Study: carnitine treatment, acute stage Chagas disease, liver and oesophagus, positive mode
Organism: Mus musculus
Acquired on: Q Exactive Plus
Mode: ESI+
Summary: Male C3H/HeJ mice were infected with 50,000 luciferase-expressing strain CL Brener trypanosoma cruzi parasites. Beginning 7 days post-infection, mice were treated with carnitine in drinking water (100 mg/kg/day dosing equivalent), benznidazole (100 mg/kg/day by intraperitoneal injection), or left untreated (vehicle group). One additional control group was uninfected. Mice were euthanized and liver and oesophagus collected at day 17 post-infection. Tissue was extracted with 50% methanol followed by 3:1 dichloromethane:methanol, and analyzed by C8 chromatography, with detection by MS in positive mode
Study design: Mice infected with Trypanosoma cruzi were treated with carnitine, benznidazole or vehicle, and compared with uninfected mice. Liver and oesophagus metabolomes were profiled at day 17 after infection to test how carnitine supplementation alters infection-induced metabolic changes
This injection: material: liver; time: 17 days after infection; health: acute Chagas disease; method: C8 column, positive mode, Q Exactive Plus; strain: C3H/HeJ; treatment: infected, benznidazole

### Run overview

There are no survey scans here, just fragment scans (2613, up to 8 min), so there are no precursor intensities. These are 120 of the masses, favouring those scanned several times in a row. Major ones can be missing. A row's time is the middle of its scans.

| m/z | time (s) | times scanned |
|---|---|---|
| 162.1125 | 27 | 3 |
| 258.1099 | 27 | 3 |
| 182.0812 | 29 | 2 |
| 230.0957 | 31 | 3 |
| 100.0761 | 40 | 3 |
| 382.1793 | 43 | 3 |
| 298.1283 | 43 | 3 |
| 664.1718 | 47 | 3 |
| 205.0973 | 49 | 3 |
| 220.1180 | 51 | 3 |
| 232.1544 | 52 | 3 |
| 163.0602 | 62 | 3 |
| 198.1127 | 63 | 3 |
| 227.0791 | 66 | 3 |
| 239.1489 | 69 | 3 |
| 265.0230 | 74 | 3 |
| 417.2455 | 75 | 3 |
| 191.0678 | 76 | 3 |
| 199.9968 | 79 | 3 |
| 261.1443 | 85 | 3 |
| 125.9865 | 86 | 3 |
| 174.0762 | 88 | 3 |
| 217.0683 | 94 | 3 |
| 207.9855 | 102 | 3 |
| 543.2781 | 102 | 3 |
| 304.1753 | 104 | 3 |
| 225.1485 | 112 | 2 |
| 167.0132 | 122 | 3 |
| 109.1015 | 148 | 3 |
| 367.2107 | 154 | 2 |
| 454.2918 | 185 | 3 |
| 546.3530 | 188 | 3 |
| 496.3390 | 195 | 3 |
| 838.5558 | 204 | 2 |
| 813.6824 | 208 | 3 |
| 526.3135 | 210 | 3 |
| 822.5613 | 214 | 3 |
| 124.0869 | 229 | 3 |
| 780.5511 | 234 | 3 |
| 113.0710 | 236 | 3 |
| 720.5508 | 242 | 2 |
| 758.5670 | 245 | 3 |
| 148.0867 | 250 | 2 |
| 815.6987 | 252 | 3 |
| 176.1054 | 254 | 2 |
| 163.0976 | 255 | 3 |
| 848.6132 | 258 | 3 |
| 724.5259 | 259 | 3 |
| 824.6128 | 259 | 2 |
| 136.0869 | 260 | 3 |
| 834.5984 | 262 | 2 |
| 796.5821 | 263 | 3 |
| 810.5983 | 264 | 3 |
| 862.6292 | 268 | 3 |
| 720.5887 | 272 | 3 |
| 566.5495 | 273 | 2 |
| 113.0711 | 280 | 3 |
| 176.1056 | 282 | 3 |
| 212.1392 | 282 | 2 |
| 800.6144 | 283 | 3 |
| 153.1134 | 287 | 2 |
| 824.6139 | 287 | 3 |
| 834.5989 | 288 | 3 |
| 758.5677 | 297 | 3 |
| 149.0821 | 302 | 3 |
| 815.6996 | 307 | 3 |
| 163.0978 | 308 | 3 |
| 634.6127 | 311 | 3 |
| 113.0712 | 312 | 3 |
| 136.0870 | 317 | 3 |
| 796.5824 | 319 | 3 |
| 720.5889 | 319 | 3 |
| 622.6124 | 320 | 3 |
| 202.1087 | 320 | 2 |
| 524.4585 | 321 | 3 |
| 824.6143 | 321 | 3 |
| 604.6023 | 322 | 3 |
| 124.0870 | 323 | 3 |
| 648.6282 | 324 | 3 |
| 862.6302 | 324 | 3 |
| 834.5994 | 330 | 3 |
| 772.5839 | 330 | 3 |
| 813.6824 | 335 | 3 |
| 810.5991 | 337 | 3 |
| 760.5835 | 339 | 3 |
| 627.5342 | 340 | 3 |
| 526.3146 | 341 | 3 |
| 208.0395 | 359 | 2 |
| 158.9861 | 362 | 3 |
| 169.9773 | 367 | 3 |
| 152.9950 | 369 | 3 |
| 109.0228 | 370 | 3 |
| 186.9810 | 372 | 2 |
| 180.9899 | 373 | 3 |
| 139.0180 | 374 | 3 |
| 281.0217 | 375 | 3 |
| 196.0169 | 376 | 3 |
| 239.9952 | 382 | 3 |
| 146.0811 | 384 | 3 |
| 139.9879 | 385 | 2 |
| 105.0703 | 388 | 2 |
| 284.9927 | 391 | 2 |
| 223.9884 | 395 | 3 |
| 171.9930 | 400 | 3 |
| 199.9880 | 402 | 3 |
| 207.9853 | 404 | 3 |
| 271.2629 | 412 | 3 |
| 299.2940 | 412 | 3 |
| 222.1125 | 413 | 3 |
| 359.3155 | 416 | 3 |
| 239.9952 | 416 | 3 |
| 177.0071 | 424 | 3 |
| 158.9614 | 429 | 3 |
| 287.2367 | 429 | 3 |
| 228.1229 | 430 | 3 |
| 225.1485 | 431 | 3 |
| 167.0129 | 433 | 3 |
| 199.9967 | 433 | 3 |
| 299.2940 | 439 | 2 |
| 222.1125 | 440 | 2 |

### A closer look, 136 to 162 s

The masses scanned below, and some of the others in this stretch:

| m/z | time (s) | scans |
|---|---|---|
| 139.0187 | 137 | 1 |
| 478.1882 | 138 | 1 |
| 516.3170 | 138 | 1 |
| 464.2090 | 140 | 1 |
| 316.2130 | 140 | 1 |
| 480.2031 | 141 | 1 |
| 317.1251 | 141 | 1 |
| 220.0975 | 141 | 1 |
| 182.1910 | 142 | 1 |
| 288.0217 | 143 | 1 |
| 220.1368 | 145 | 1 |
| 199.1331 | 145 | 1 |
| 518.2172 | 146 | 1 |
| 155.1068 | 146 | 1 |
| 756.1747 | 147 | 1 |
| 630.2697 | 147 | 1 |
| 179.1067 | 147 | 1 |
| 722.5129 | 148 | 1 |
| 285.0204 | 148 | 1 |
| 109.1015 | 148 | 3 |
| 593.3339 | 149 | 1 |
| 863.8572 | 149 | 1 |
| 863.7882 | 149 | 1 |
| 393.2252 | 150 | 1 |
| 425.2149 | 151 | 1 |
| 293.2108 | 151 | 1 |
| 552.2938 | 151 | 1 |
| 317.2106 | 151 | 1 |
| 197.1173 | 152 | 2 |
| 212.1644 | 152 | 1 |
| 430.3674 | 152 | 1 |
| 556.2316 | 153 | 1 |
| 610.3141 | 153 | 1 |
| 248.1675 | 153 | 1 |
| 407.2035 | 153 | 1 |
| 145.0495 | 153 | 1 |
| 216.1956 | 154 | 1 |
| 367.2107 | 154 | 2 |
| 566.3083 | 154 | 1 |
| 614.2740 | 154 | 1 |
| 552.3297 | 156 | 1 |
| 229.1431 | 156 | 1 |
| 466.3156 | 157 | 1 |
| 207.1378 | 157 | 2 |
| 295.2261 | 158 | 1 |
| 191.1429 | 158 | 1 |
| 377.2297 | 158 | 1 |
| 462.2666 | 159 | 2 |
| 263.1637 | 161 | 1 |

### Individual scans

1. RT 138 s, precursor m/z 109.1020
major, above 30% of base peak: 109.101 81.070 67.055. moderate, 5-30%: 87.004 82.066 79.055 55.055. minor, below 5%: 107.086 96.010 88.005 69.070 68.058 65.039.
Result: Losses from the precursor: C2H4 to 81.070, C3H6 to 67.055. Low-mass fragments fit 81.070 C6H9+, 79.055 C6H7+, 67.055 C5H7+, 55.055 C4H7+.

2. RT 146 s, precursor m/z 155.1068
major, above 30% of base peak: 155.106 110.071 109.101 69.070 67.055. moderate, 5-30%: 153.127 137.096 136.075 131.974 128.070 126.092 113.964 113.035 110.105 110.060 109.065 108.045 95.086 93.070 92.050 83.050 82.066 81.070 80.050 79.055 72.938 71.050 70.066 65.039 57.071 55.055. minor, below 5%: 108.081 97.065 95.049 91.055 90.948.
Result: Ion formula C9H15O2+; adduct and structure open.
Assigned peaks: 155.106 = precursor | 137.096 = C9H13O+ (loss of H2O) | 109.101 = C8H13+ (loss of CH2O2) | 109.065 = C7H9O+ (loss of C2H6O) | 97.065 = C6H9O+ (loss of C3H6O) | 95.086 = C7H11+ (loss of C2H4O2) | 95.049 = C6H7O+ (loss of C3H8O) | 93.070 = C7H9+ (loss of C2H6O2) | 91.055 = C7H7+ | 83.050 = C5H7O+ (loss of C4H8O) | 81.070 = C6H9+ (loss of C3H6O2) | 79.055 = C6H7+ (loss of C3H8O2) | 71.050 = C4H7O+ (loss of C5H8O) | 69.070 = C5H9+ (loss of C4H6O2) | 67.055 = C5H7+ (loss of C4H8O2) | 65.039 = C5H5+ (loss of C4H10O2) | 57.071 = C4H9+ (loss of C5H6O2) | 55.055 = C4H7+

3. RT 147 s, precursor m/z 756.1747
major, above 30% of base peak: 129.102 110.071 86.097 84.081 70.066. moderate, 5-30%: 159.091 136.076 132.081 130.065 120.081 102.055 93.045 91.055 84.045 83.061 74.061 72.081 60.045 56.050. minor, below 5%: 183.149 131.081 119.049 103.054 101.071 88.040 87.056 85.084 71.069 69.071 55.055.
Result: Low-mass fragments fit 159.091 C10H11N2+, 132.081 C9H10N+, 130.065 C9H8N+, 120.081 C8H10N+, 110.071 C5H8N3+, 102.055 C4H8NO2+, 93.045 C5H5N2+, 91.055 C7H7+, 86.097 C5H12N+, 84.081 C5H10N+, 84.045 C4H6NO+, 83.061 C4H7N2+, 74.061 C3H8NO+, 72.081 C4H10N+, 70.066 C4H8N+, 60.045 C2H6NO+, 56.050 C3H6N+.

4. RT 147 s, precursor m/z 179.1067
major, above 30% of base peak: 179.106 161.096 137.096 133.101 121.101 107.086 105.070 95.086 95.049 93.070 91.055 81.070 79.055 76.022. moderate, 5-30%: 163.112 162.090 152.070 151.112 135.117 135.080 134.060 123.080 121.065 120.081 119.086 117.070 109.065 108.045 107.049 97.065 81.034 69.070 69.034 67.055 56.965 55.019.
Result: Level 4: C11H15O2+.
Assigned peaks: 179.106 = precursor | 161.096 = C11H13O+ (loss of H2O) | 151.112 = C10H15O+ (loss of CO) | 137.096 = C9H13O+ (loss of C2H2O) | 135.117 = C10H15+ (loss of CO2) | 135.080 = C9H11O+ (loss of C2H4O) | 133.101 = C10H13+ (loss of CH2O2) | 123.080 = C8H11O+ (loss of C3H4O) | 121.101 = C9H13+ (loss of C2H2O2) | 121.065 = C8H9O+ (loss of C3H6O) | 119.086 = C9H11+ (loss of C2H4O2) | 117.070 = C9H9+ (loss of C2H6O2) | 109.065 = C7H9O+ (loss of C4H6O) | 107.086 = C8H11+ (loss of C3H4O2) | 107.049 = C7H7O+ (loss of C4H8O) | 105.070 = C8H9+ (loss of C3H6O2) | 97.065 = C6H9O+ (loss of C5H6O) | 95.086 = C7H11+ (loss of C4H4O2) | 95.049 = C6H7O+ (loss of C5H8O) | 93.070 = C7H9+ (loss of C4H6O2) | 91.055 = C7H7+ (loss of C4H8O2) | 81.070 = C6H9+ (loss of C5H6O2) | 81.034 = C5H5O+ (loss of C6H10O) | 79.055 = C6H7+ | 69.070 = C5H9+ | 69.034 = C4H5O+ | 67.055 = C5H7+ | 55.019 = C3H3O+

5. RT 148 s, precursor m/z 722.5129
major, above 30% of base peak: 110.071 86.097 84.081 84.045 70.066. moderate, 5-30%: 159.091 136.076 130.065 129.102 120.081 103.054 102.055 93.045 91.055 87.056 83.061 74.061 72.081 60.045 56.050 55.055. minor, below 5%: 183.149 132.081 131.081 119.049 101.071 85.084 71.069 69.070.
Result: Low-mass fragments fit 159.091 C10H11N2+, 130.065 C9H8N+, 120.081 C8H10N+, 110.071 C5H8N3+, 103.054 C8H7+, 102.055 C4H8NO2+, 93.045 C5H5N2+, 91.055 C7H7+, 87.056 C3H7N2O+, 86.097 C5H12N+, 84.081 C5H10N+, 84.045 C4H6NO+, 83.061 C4H7N2+, 74.061 C3H8NO+, 72.081 C4H10N+, 70.066 C4H8N+, 60.045 C2H6NO+, 56.050 C3H6N+, 55.055 C4H7+.

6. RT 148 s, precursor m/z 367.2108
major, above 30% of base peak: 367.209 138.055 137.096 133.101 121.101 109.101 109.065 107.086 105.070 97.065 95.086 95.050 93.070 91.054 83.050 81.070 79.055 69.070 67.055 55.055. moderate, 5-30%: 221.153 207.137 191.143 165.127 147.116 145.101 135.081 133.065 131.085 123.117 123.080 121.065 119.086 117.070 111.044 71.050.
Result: Likely formula C18H32O6 ([M+Na]+, ion C18H32NaO6+).
Assigned peaks: 367.209 = precursor | 221.153 = C12H22NaO2+ | 207.137 = C13H19O2+ | 191.143 = C13H19O+ | 165.127 = C11H17O+ | 147.116 = C11H15+ | 145.101 = C11H13+ | 137.096 = C9H13O+ | 135.081 = C9H11O+ | 133.101 = C10H13+ | 133.065 = C9H9O+ | 131.085 = C10H11+ | 123.117 = C9H15+ | 123.080 = C8H11O+ | 121.101 = C9H13+ | 121.065 = C8H9O+ | 119.086 = C9H11+ | 117.070 = C9H9+ | 111.044 = C6H7O2+ | 109.101 = C8H13+ | 109.065 = C7H9O+ | 107.086 = C8H11+ | 105.070 = C8H9+ | 97.065 = C6H9O+ | 95.086 = C7H11+ | 95.050 = C6H7O+ | 93.070 = C7H9+ | 91.054 = C7H7+ | 83.050 = C5H7O+ | 81.070 = C6H9+ | 79.055 = C6H7+ | 71.050 = C4H7O+ | 69.070 = C5H9+ | 67.055 = C5H7+ | 55.055 = C4H7+

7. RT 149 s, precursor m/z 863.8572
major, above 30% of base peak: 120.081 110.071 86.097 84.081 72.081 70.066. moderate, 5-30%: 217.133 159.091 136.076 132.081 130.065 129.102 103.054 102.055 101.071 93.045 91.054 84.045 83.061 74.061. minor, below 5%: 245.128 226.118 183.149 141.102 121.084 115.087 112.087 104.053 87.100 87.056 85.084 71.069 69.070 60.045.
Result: Low-mass fragments fit 159.091 C10H11N2+, 132.081 C9H10N+, 130.065 C9H8N+, 120.081 C8H10N+, 110.071 C5H8N3+, 103.054 C8H7+, 102.055 C4H8NO2+, 101.071 C4H9N2O+, 93.045 C5H5N2+, 91.054 C7H7+, 86.097 C5H12N+, 84.081 C5H10N+, 84.045 C4H6NO+, 83.061 C4H7N2+, 74.061 C3H8NO+, 72.081 C4H10N+, 70.066 C4H8N+.

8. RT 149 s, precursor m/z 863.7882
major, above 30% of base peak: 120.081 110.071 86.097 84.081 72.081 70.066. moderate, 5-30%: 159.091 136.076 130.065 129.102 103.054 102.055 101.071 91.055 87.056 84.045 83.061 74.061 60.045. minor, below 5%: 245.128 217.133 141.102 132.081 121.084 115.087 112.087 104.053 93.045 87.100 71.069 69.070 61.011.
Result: Low-mass fragments fit 159.091 C10H11N2+, 130.065 C9H8N+, 120.081 C8H10N+, 110.071 C5H8N3+, 103.054 C8H7+, 102.055 C4H8NO2+, 101.071 C4H9N2O+, 91.055 C7H7+, 87.056 C3H7N2O+, 86.097 C5H12N+, 84.081 C5H10N+, 84.045 C4H6NO+, 83.061 C4H7N2+, 74.061 C3H8NO+, 72.081 C4H10N+, 70.066 C4H8N+, 60.045 C2H6NO+.

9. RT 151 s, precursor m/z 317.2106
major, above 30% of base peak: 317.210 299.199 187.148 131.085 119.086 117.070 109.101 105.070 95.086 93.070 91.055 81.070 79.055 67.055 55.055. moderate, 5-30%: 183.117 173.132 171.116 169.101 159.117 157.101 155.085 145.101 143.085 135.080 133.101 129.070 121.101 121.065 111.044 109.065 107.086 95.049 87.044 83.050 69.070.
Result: Ion formula C20H29O3+; adduct and structure open.
Assigned peaks: 317.210 = precursor | 187.148 = C14H19+ | 183.117 = C14H15+ | 173.132 = C13H17+ | 171.116 = C13H15+ | 169.101 = C13H13+ | 159.117 = C12H15+ | 157.101 = C12H13+ | 155.085 = C12H11+ | 145.101 = C11H13+ | 143.085 = C11H11+ | 135.080 = C9H11O+ | 133.101 = C10H13+ | 131.085 = C10H11+ | 129.070 = C10H9+ | 121.101 = C9H13+ | 121.065 = C8H9O+ | 119.086 = C9H11+ | 117.070 = C9H9+ | 111.044 = C6H7O2+ | 109.101 = C8H13+ | 109.065 = C7H9O+ | 107.086 = C8H11+ | 105.070 = C8H9+ | 95.086 = C7H11+ | 95.049 = C6H7O+ | 93.070 = C7H9+ | 91.055 = C7H7+ | 87.044 = C4H7O2+ | 83.050 = C5H7O+ | 81.070 = C6H9+ | 79.055 = C6H7+ | 69.070 = C5H9+ | 67.055 = C5H7+ | 55.055 = C4H7+

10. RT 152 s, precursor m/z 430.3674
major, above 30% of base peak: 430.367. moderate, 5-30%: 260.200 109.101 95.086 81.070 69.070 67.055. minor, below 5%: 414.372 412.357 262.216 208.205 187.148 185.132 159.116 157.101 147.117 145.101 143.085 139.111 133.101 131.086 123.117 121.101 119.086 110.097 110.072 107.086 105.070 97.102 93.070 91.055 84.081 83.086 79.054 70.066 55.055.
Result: Formula C28H47NO2 ([M+H]+), rings plus double bonds: 6. No structure assigned.
Assigned peaks: 430.367 = precursor | 412.357 = C28H46NO+ (loss of H2O) | 260.200 = C17H26NO+ | 208.205 = C14H26N+ | 187.148 = C14H19+ | 185.132 = C14H17+ | 159.116 = C12H15+ | 157.101 = C12H13+ | 147.117 = C11H15+ | 145.101 = C11H13+ | 143.085 = C11H11+ | 139.111 = C9H15O+ | 133.101 = C10H13+ | 131.086 = C10H11+ | 123.117 = C9H15+ | 121.101 = C9H13+ | 119.086 = C9H11+ | 110.097 = C7H12N+ | 109.101 = C8H13+ | 107.086 = C8H11+ | 105.070 = C8H9+ | 97.102 = C7H13+ | 95.086 = C7H11+ | 93.070 = C7H9+ | 91.055 = C7H7+ | 84.081 = C5H10N+ | 83.086 = C6H11+ | 81.070 = C6H9+ | 79.054 = C6H7+ | 70.066 = C4H8N+ | 69.070 = C5H9+ | 67.055 = C5H7+ | 55.055 = C4H7+

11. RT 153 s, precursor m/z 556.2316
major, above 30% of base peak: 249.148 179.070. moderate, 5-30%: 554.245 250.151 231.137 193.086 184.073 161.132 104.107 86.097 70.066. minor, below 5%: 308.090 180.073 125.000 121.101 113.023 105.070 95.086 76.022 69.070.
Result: Likely formula C25H37N3O9S ([M+H]+, ion C25H38N3O9S+). Class: Carboxylic acids and derivatives.
Structure candidates for C25H37N3O9S [M+H]+, most likely first: 36% CCCC(SCC(NC(=O)CCC(N)C(=O)O)C(=O)NCC(=O)O)C1=C2CCC=C(CCCO)C2C(=O)O1 | 64% something else
Assigned peaks: 193.086 = C11H13O3+ | 179.070 = C10H11O3+ | 161.132 = C12H17+ | 121.101 = C9H13+ | 104.107 = C5H14NO+ | 86.097 = C5H12N+ | 70.066 = C4H8N+

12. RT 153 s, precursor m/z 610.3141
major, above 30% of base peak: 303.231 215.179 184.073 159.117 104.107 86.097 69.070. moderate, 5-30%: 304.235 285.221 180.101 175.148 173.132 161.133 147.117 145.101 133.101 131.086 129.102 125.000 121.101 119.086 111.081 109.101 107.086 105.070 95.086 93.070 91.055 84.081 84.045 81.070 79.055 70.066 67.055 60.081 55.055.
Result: Low-mass fragments fit 173.132 C13H17+, 161.133 C12H17+, 159.117 C12H15+, 147.117 C11H15+, 145.101 C11H13+, 133.101 C10H13+, 131.086 C10H11+, 121.101 C9H13+, 119.086 C9H11+, 111.081 C7H11O+, 109.101 C8H13+, 107.086 C8H11+, 105.070 C8H9+, 104.107 C5H14NO+, 95.086 C7H11+, 93.070 C7H9+, 91.055 C7H7+, 86.097 C5H12N+, 84.081 C5H10N+, 84.045 C4H6NO+, 81.070 C6H9+, 79.055 C6H7+, 70.066 C4H8N+, 69.070 C5H9+, 67.055 C5H7+, 60.081 C3H10N+, 55.055 C4H7+.

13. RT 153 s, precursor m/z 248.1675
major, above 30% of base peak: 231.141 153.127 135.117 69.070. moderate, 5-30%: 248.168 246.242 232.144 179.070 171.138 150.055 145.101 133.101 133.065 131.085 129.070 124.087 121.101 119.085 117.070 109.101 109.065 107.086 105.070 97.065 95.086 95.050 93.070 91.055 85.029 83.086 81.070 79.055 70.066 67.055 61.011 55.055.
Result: Ion formula C12H26NO2S+; adduct and structure open.
Assigned peaks: 248.168 = precursor | 231.141 = C12H23O2S+ (loss of NH3) | 171.138 = C10H19O2+ (loss of C2H7NS) | 153.127 = C10H17O+ | 135.117 = C10H15+ | 133.101 = C10H13+ | 131.085 = C10H11+ | 121.101 = C9H13+ | 119.085 = C9H11+ | 117.070 = C9H9+ | 109.101 = C8H13+ | 109.065 = C7H9O+ | 107.086 = C8H11+ | 105.070 = C8H9+ | 97.065 = C6H9O+ | 95.086 = C7H11+ | 95.050 = C6H7O+ | 93.070 = C7H9+ | 91.055 = C7H7+ | 85.029 = C4H5O2+ | 83.086 = C6H11+ | 81.070 = C6H9+ | 79.055 = C6H7+ | 70.066 = C4H8N+ | 69.070 = C5H9+ | 67.055 = C5H7+ | 61.011 = C2H5S+ | 55.055 = C4H7+

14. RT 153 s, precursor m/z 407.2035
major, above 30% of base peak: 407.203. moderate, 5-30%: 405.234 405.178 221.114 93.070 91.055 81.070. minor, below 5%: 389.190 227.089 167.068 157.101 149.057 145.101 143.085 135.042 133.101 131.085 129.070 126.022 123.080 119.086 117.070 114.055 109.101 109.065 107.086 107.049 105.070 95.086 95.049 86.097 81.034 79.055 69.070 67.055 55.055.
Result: Low-mass fragments fit 157.101 C12H13+, 145.101 C11H13+, 143.085 C11H11+, 133.101 C10H13+, 131.085 C10H11+, 129.070 C10H9+, 119.086 C9H11+, 117.070 C9H9+, 114.055 C5H8NO2+, 109.101 C8H13+, 109.065 C7H9O+, 107.086 C8H11+, 105.070 C8H9+, 95.086 C7H11+, 95.049 C6H7O+, 93.070 C7H9+, 91.055 C7H7+, 86.097 C5H12N+, 81.070 C6H9+, 81.034 C5H5O+, 79.055 C6H7+, 69.070 C5H9+, 67.055 C5H7+, 55.055 C4H7+.

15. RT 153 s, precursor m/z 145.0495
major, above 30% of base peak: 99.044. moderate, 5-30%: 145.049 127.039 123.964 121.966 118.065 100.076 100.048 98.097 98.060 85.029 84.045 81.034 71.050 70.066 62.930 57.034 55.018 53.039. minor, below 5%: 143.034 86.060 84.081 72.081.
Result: Losses from the precursor: H2O to 127.039, CH2O2 to 99.044, CH2O2 + H2O to 81.034, C2H2O3 to 71.050. Low-mass fragments fit 99.044 C5H7O2+, 85.029 C4H5O2+, 84.045 C4H6NO+, 81.034 C5H5O+, 71.050 C4H7O+, 57.034 C3H5O+, 55.018 C3H3O+, 53.039 C4H5+.

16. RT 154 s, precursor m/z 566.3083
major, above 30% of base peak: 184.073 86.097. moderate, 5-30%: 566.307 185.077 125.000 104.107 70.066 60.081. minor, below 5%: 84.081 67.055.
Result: Low-mass fragments fit 104.107 C5H14NO+, 86.097 C5H12N+, 70.066 C4H8N+, 60.081 C3H10N+. Tentative formulas, best first: C31H45NNaO7+ 0.12.

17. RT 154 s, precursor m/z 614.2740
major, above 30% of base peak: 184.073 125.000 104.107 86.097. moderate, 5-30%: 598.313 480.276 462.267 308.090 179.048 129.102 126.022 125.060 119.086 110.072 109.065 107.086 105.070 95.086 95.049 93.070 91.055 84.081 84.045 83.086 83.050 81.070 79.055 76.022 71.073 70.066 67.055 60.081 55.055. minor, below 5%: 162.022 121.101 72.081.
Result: Low-mass fragments fit 119.086 C9H11+, 110.072 C5H8N3+, 109.065 C7H9O+, 107.086 C8H11+, 105.070 C8H9+, 104.107 C5H14NO+, 95.086 C7H11+, 95.049 C6H7O+, 93.070 C7H9+, 91.055 C7H7+, 86.097 C5H12N+, 84.081 C5H10N+, 84.045 C4H6NO+, 83.086 C6H11+, 83.050 C5H7O+, 81.070 C6H9+, 79.055 C6H7+, 70.066 C4H8N+, 67.055 C5H7+, 60.081 C3H10N+, 55.055 C4H7+. Tentative formulas, best first: C31H45NNaO8S+ 0.08.

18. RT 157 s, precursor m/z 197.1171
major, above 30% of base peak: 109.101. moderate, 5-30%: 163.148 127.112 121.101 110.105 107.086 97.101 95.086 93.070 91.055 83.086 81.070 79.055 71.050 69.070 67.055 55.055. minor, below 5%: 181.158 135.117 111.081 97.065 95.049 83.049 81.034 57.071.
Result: Ion formula C11H17O3+; adduct and structure open. This scan alone may not settle the call.
Assigned peaks: 135.117 = C10H15+ (loss of CH2O3) | 127.112 = C8H15O+ (loss of C3H2O2) | 121.101 = C9H13+ (loss of C2H4O3) | 109.101 = C8H13+ (loss of C3H4O3) | 107.086 = C8H11+ (loss of C3H6O3) | 97.101 = C7H13+ | 97.065 = C6H9O+ | 95.086 = C7H11+ | 95.049 = C6H7O+ | 93.070 = C7H9+ | 91.055 = C7H7+ | 83.086 = C6H11+ | 81.070 = C6H9+ | 79.055 = C6H7+ | 71.050 = C4H7O+ | 69.070 = C5H9+ | 67.055 = C5H7+ | 57.071 = C4H9+ | 55.055 = C4H7+

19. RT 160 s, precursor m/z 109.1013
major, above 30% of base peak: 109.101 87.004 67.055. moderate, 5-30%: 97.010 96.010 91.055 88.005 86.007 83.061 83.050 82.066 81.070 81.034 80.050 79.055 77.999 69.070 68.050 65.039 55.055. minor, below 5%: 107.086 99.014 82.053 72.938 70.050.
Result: Tentative composition C8H13+. This scan alone may not settle the call.

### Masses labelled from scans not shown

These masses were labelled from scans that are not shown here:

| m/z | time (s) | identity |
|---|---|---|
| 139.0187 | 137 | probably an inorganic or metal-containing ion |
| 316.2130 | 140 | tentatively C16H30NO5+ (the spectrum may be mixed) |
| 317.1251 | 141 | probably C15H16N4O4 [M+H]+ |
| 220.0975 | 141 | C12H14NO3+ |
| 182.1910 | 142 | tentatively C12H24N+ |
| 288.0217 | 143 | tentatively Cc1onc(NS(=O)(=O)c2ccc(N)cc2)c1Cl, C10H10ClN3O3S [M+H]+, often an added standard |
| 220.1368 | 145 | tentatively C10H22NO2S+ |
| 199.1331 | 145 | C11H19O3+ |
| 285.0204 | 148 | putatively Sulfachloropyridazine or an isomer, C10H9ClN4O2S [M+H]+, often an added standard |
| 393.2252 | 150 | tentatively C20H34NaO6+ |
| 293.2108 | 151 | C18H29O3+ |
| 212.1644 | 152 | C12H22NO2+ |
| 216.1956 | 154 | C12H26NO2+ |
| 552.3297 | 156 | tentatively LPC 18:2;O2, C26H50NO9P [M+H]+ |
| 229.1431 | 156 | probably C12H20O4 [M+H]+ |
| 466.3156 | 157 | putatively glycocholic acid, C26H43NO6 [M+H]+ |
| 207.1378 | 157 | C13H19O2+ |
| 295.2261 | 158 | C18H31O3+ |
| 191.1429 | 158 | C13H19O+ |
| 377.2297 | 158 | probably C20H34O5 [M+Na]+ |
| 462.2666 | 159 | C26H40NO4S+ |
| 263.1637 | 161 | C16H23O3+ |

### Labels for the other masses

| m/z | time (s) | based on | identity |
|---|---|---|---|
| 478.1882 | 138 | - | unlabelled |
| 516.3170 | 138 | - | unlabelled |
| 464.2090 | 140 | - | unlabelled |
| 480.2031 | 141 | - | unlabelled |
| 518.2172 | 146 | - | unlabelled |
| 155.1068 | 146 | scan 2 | C9H15O2+ |
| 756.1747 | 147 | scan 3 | unlabelled |
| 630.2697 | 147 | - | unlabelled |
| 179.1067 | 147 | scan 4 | C11H15O2+ |
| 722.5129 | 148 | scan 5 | unlabelled |
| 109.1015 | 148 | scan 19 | tentatively C8H13+ |
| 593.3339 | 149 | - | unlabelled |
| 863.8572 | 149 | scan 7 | unlabelled |
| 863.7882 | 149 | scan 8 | unlabelled |
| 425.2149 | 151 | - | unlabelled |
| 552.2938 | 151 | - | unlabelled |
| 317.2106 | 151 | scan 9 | C20H29O3+ |
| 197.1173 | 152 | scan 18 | probably C11H17O3+ |
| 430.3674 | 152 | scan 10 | probably C28H47NO2 [M+H]+ |
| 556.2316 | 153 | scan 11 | probably C25H37N3O9S [M+H]+ |
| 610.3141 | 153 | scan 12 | unlabelled |
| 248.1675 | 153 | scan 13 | C12H26NO2S+ |
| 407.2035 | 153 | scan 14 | unlabelled |
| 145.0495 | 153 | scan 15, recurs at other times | unlabelled (perhaps background, or a peak's tail) |
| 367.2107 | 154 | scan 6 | probably C18H32O6 [M+Na]+ |
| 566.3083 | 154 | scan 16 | unlabelled |
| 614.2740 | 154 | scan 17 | unlabelled |